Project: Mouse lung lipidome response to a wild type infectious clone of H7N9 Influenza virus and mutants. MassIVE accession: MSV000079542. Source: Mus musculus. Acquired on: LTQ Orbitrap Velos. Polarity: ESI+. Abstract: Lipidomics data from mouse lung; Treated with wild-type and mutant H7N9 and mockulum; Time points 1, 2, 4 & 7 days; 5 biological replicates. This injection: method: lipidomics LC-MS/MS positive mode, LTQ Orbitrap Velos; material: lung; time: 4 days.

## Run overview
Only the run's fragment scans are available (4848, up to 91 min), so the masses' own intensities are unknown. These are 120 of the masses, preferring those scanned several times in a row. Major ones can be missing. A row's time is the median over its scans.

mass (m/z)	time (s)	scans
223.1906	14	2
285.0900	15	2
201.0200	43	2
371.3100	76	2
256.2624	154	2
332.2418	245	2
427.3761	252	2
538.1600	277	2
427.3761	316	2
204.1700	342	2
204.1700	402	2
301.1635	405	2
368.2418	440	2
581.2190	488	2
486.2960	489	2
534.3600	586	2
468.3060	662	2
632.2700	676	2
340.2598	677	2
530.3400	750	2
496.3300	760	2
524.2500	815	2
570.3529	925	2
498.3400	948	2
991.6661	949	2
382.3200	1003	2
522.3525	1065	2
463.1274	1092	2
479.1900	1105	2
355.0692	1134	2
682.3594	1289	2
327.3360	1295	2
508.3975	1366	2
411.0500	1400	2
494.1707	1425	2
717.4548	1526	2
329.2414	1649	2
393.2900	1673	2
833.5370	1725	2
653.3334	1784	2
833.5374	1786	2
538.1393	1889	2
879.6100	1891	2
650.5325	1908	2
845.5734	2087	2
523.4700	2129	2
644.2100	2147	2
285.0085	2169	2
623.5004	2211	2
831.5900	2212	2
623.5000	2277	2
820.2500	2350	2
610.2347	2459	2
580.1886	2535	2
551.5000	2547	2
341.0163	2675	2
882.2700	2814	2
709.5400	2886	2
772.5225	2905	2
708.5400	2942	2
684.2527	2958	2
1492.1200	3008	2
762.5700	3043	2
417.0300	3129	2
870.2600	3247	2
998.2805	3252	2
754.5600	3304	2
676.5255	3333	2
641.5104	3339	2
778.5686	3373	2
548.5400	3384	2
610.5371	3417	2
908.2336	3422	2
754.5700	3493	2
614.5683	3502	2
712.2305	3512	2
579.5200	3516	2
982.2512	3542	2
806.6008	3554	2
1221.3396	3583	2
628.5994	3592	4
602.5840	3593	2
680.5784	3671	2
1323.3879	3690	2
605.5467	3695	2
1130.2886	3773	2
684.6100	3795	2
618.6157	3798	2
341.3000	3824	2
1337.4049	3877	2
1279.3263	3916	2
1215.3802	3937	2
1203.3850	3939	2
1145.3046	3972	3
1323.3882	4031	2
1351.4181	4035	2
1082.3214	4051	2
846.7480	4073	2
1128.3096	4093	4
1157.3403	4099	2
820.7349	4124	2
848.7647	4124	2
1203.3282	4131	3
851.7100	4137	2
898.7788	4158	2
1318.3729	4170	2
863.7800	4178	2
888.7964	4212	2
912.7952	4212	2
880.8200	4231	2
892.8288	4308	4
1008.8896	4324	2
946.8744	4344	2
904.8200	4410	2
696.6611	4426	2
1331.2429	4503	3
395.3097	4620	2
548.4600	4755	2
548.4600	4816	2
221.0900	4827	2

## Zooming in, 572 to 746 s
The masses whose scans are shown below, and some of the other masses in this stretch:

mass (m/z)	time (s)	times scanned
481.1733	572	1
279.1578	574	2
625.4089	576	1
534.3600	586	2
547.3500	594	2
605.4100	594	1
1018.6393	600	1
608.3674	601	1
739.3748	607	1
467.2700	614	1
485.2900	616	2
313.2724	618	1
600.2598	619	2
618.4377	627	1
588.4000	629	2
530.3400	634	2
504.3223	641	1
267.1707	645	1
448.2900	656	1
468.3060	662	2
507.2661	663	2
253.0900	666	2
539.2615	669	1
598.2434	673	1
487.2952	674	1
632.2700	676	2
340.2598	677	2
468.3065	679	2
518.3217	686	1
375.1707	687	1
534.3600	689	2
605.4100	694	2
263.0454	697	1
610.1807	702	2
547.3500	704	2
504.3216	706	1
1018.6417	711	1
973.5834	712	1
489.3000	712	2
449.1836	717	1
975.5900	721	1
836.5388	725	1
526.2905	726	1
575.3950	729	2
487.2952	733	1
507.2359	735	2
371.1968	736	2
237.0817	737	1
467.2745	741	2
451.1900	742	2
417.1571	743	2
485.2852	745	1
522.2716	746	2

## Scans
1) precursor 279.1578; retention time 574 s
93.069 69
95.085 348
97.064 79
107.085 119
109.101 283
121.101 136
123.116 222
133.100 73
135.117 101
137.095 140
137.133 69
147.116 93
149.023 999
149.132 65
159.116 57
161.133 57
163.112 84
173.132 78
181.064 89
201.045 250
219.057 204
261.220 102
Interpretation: Likely formula C16H22O4 ([M+H]+, ion C16H23O4+). Likely class: Benzene and substituted derivatives.
Peak formulas, by exact mass: 93.069 = C7H9+; 95.085 = C7H11+; 97.064 = C6H9O+; 107.085 = C8H11+; 109.101 = C8H13+; 121.101 = C9H13+; 123.116 = C9H15+; 133.100 = C10H13+; 135.117 = C10H15+; 137.095 = C9H13O+; 137.133 = C10H17+; 147.116 = C11H15+; 149.023 = C8H5O3+; 149.132 = C11H17+; 159.116 = C12H15+; 161.133 = C12H17+; 163.112 = C11H15O+; 173.132 = C13H17+; 181.064 = C13H9O+

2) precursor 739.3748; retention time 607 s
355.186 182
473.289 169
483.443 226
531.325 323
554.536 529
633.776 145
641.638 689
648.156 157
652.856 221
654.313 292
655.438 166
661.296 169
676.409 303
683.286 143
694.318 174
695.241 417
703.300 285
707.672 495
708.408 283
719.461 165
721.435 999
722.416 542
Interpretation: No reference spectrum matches. Formula: undetermined. Neutral losses: C2H7N to 694.318.

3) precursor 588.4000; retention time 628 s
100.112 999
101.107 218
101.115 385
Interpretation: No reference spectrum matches. Formula: undetermined. Low-mass fragments fit 101.107 C5H13N2+, 100.112 C6H14N+.

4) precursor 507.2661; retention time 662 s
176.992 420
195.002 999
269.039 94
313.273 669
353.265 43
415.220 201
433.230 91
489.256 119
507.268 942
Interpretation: Lipid LPG 16:0 (C22H45O9P, [M+Na]+); chains and positions are not fixed.
Peak formulas, by exact mass: 176.992 = C3H7NaO5P+; 195.002 = C3H9NaO6P+; 313.273 = C19H37O3+; 353.265 = C19H38NaO4+; 415.220 = C19H37NaO6P+ (C3H8O3 lost); 433.230 = C19H39NaO7P+ (C3H6O2 lost); 489.256 = C22H43NaO8P+ (H2O lost); 507.268 = precursor

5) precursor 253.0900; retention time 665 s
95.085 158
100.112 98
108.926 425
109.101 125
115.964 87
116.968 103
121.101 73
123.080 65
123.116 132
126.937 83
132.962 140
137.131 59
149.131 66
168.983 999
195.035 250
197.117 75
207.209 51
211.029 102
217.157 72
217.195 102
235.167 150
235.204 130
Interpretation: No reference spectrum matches. Formula: undetermined. Low-mass fragments fit 123.116 C9H15+, 121.101 C9H13+, 109.101 C8H13+, 95.085 C7H11+.

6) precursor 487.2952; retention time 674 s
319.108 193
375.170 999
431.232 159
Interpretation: Likely formula C29H43O4P ([M+H]+, ion C29H44O4P+). Likely class: Organic phosphoric acids and derivatives.
Chance of each structure for C29H43O4P [M+H]+: CC(C)(C)c1cc2c(c(C(C)(C)C)c1)OP(=O)(O)Oc1c(cc(C(C)(C)C)cc1C(C)(C)C)C2: 0.44; CC(C)(C)c1ccc2c(C(C)(C)C)c1Cc1c(C(C)(C)C)ccc(c1C(C)(C)C)OP(=O)(O)O2: 0.04; COP1(=O)Oc2c(cc(C(C)(C)C)cc2C(C)(C)C)-c2cc(C(C)(C)C)cc(C(C)(C)C)c2O1: 0.04; CC(C)(C)c1cc2c(c(C(C)(C)C)c1)Cc1c(cc(C(C)(C)C)cc1C(C)(C)C)OP(=O)(O)O2: 0.04; none of these: 0.44
Peak formulas, by exact mass: 319.108 = C17H20O4P+; 375.170 = C21H28O4P+; 431.232 = C25H36O4P+ (C4H8 lost)

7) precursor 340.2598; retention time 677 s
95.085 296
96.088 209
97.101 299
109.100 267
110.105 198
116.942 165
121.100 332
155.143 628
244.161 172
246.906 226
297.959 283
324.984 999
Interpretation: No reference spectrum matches. Formula: undetermined. Low-mass fragments fit 155.143 C10H19O+, 97.101 C7H13+, 95.085 C7H11+.

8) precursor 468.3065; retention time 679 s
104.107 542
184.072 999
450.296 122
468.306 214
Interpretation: Fragments are those of a lysophosphatidylcholine. Mass fits LPC 14:0, C22H46NO7P, as [M+H]+. The spectrum gives chain length, not branching or attachment site.
Peak formulas, by exact mass: 104.107 = C5H14NO+; 184.072 = C5H15NO4P+; 450.296 = C22H45NO6P+ (H2O lost); 468.306 = precursor

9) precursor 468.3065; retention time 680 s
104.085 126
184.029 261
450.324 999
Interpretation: Ion formula probably C22H47NO7P+. Some main peaks are unassigned, so the spectrum may be mixed.

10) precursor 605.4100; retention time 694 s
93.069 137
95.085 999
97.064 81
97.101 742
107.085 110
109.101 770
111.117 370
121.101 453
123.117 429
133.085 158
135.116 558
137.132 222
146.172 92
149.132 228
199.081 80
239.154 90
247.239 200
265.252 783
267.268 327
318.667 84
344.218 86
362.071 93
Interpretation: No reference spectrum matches. Tentative formulas, best first: C32H58N2NaO7+, score 0.13. Low-mass fragments fit 149.132 C11H17+, 137.132 C10H17+, 135.116 C10H15+, 123.117 C9H15+, 121.101 C9H13+, 111.117 C8H15+, 109.101 C8H13+, 107.085 C8H11+, 97.101 C7H13+, 97.064 C6H9O+, 95.085 C7H11+, 93.069 C7H9+.

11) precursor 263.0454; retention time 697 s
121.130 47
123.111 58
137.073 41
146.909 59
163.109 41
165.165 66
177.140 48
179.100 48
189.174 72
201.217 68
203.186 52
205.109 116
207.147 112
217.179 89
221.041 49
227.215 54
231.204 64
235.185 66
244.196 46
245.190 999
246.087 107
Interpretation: Ion formula probably C13H12O4P+. A better scan would help confirm this. Some main peaks are unassigned, so the spectrum may be mixed.

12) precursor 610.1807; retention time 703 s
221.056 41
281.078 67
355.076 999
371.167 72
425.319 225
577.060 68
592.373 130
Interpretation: Likely siloxane background ion. A better scan would help confirm this.

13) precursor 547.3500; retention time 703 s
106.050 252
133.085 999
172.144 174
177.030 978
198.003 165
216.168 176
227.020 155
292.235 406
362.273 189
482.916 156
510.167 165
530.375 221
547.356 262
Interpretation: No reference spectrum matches. Formula: undetermined. Low-mass fragments fit 133.085 C6H13O3+, 106.050 C3H8NO3+.

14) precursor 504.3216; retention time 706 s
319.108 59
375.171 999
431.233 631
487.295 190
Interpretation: Ion formula probably C29H47NO4P+.
Chance of each structure for C29H43O4P [M+NH4]+: CC(C)(C)c1cc2c(c(C(C)(C)C)c1)OP(=O)(O)Oc1c(cc(C(C)(C)C)cc1C(C)(C)C)C2: 0.39; none of these: 0.61
Peak formulas, by exact mass: 319.108 = C17H20O4P+; 375.171 = C21H28O4P+; 431.233 = C25H36O4P+ (C4H11N lost); 487.295 = C29H44O4P+ (NH3 lost)

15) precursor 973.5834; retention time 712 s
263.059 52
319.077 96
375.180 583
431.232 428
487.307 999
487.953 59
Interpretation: Ion formula probably C58H87O8P2+. A better scan would help confirm this.
Peak formulas, by exact mass: 263.059 = C10H17O4P2+; 487.307 = C26H49O4P2+

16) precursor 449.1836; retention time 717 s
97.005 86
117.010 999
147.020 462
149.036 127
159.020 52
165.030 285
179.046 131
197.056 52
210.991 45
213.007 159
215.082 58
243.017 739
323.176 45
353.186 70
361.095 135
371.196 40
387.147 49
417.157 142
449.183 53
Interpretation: Ion formula probably C20H35O7P2+.
Peak formulas, by exact mass: 97.005 = CH6O3P+; 147.020 = C5H8O3P+; 149.036 = C5H10O3P+; 159.020 = C6H8O3P+; 165.030 = C5H10O4P+; 179.046 = C6H12O4P+; 210.991 = C5H9O5P2+; 213.007 = C5H11O5P2+; 215.082 = C10H16O3P+; 243.017 = C6H13O6P2+; 323.176 = C18H28O3P+; 353.186 = C19H30O4P+ (CH5O3P lost); 361.095 = C15H23O6P2+ (C5H12O lost); 387.147 = C18H29O5P2+ (C2H6O2 lost); 417.157 = C19H31O6P2+ (CH4O lost); 449.183 = precursor

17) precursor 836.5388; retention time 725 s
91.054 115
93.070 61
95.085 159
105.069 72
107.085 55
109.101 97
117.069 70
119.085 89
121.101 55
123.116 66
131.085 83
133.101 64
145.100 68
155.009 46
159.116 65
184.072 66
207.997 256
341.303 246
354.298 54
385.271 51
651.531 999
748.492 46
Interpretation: [M+H]+ of PS 40:6, C46H78NO10P (rule-based lipid annotation).
Peak formulas, by exact mass: 91.054 = C7H7+; 93.070 = C7H9+; 95.085 = C7H11+; 105.069 = C8H9+; 107.085 = C8H11+; 109.101 = C8H13+; 117.069 = C9H9+; 119.085 = C9H11+; 121.101 = C9H13+; 123.116 = C9H15+; 131.085 = C10H11+; 133.101 = C10H13+; 145.100 = C11H13+; 155.009 = C3H8O5P+; 159.116 = C12H15+; 341.303 = C21H41O3+; 354.298 = C21H40NO3+; 748.492 = C42H71NO8P+ (C4H8O2 lost)

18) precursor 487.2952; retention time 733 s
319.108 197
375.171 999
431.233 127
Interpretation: Likely formula C29H43O4P ([M+H]+, ion C29H44O4P+). Likely class: Organic phosphoric acids and derivatives.
Chance of each structure for C29H43O4P [M+H]+: CC(C)(C)c1cc2c(c(C(C)(C)C)c1)OP(=O)(O)Oc1c(cc(C(C)(C)C)cc1C(C)(C)C)C2: 0.45; CC(C)(C)c1ccc2c(C(C)(C)C)c1Cc1c(C(C)(C)C)ccc(c1C(C)(C)C)OP(=O)(O)O2: 0.04; COP1(=O)Oc2c(cc(C(C)(C)C)cc2C(C)(C)C)-c2cc(C(C)(C)C)cc(C(C)(C)C)c2O1: 0.04; CC(C)(C)c1cc2c(c(C(C)(C)C)c1)Cc1c(cc(C(C)(C)C)cc1C(C)(C)C)OP(=O)(O)O2: 0.04; none of these: 0.43
Peak formulas, by exact mass: 319.108 = C17H20O4P+; 375.171 = C21H28O4P+; 431.233 = C25H36O4P+ (C4H8 lost)

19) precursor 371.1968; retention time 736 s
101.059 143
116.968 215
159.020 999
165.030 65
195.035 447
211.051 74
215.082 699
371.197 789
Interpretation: Likely metal adduct ion.

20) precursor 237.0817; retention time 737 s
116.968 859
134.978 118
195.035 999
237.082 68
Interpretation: Likely inorganic or metal-containing ion.

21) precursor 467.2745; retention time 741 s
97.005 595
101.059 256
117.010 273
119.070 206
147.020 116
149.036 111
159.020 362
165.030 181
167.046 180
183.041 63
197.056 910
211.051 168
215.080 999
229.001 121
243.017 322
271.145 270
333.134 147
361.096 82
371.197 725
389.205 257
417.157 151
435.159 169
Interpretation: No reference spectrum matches. Formula: undetermined. Low-mass fragments fit 119.070 C5H11O3+, 101.059 C5H9O2+.

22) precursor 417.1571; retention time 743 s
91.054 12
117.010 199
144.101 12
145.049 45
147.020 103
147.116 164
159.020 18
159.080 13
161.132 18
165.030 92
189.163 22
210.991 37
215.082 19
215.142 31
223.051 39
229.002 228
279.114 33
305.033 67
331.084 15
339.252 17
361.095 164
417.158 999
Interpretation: Likely formula C19H30O6P2 ([M+H]+, ion C19H31O6P2+).
Chance of each structure for C19H30O6P2 [M+H]+: CC(C)(C)c1ccc(OP2OCC3(COP(O)OC3)CO2)c(C(C)(C)C)c1: 0.57; none of these: 0.43
Peak formulas, by exact mass: 91.054 = C7H7+; 147.020 = C5H8O3P+; 147.116 = C11H15+; 159.020 = C6H8O3P+; 159.080 = C11H11O+; 161.132 = C12H17+; 189.163 = C14H21+; 210.991 = C5H9O5P2+; 215.082 = C10H16O3P+; 215.142 = C15H19O+; 223.051 = C11H12O3P+; 229.002 = C5H11O6P2+; 279.114 = C15H20O3P+; 305.033 = C11H15O6P2+; 331.084 = C14H21O5P2+ (C5H10O lost); 361.095 = C15H23O6P2+ (C4H8 lost); 417.158 = precursor

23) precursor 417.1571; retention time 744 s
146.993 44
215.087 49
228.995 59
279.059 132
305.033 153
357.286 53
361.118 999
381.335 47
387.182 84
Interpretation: Ion formula probably C19H31O6P2+. A better scan would help confirm this. Some main peaks are unassigned, so the spectrum may be mixed.

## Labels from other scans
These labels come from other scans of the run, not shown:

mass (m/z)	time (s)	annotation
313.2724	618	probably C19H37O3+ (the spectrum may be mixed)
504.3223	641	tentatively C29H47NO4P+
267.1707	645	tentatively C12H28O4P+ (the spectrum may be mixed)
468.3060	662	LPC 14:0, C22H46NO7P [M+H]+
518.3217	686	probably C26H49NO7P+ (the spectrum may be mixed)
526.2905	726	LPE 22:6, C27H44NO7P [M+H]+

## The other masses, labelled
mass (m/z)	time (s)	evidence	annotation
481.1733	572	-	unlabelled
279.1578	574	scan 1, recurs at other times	probably C16H22O4 [M+H]+ (perhaps background, or a peak's tail)
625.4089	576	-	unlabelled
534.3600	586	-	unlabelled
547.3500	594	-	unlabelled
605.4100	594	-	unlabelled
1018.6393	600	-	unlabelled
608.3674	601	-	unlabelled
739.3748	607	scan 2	unlabelled
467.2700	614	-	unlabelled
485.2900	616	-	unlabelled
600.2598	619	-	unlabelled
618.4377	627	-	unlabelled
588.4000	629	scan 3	unlabelled
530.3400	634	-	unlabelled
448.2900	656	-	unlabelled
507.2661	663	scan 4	LPG 16:0, C22H45O9P [M+Na]+
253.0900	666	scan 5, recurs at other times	unlabelled (perhaps background, or a peak's tail)
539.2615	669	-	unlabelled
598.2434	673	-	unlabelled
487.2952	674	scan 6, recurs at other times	probably C29H43O4P [M+H]+ (perhaps background, or a peak's tail)
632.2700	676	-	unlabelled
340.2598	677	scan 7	unlabelled
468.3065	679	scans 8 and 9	LPC 14:0, C22H46NO7P [M+H]+
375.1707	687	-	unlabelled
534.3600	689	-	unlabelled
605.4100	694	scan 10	unlabelled
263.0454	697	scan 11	tentatively C13H12O4P+ (the spectrum may be mixed)
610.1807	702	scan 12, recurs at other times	probably a siloxane background ion (perhaps background, or a peak's tail)
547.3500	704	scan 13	unlabelled
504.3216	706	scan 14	tentatively C29H47NO4P+
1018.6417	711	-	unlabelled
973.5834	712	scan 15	tentatively C58H87O8P2+
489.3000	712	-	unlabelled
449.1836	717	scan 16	tentatively C20H35O7P2+
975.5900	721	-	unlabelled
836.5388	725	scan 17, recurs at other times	PS 40:6, C46H78NO10P [M+H]+ (perhaps background, or a peak's tail)
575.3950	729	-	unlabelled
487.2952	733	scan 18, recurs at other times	probably C29H43O4P [M+H]+ (perhaps background, or a peak's tail)
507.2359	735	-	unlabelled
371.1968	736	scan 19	probably a metal adduct ion
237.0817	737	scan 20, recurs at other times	probably an inorganic or metal-containing ion (perhaps background, or a peak's tail)
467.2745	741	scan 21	unlabelled
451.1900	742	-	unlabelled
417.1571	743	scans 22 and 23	probably C19H30O6P2 [M+H]+
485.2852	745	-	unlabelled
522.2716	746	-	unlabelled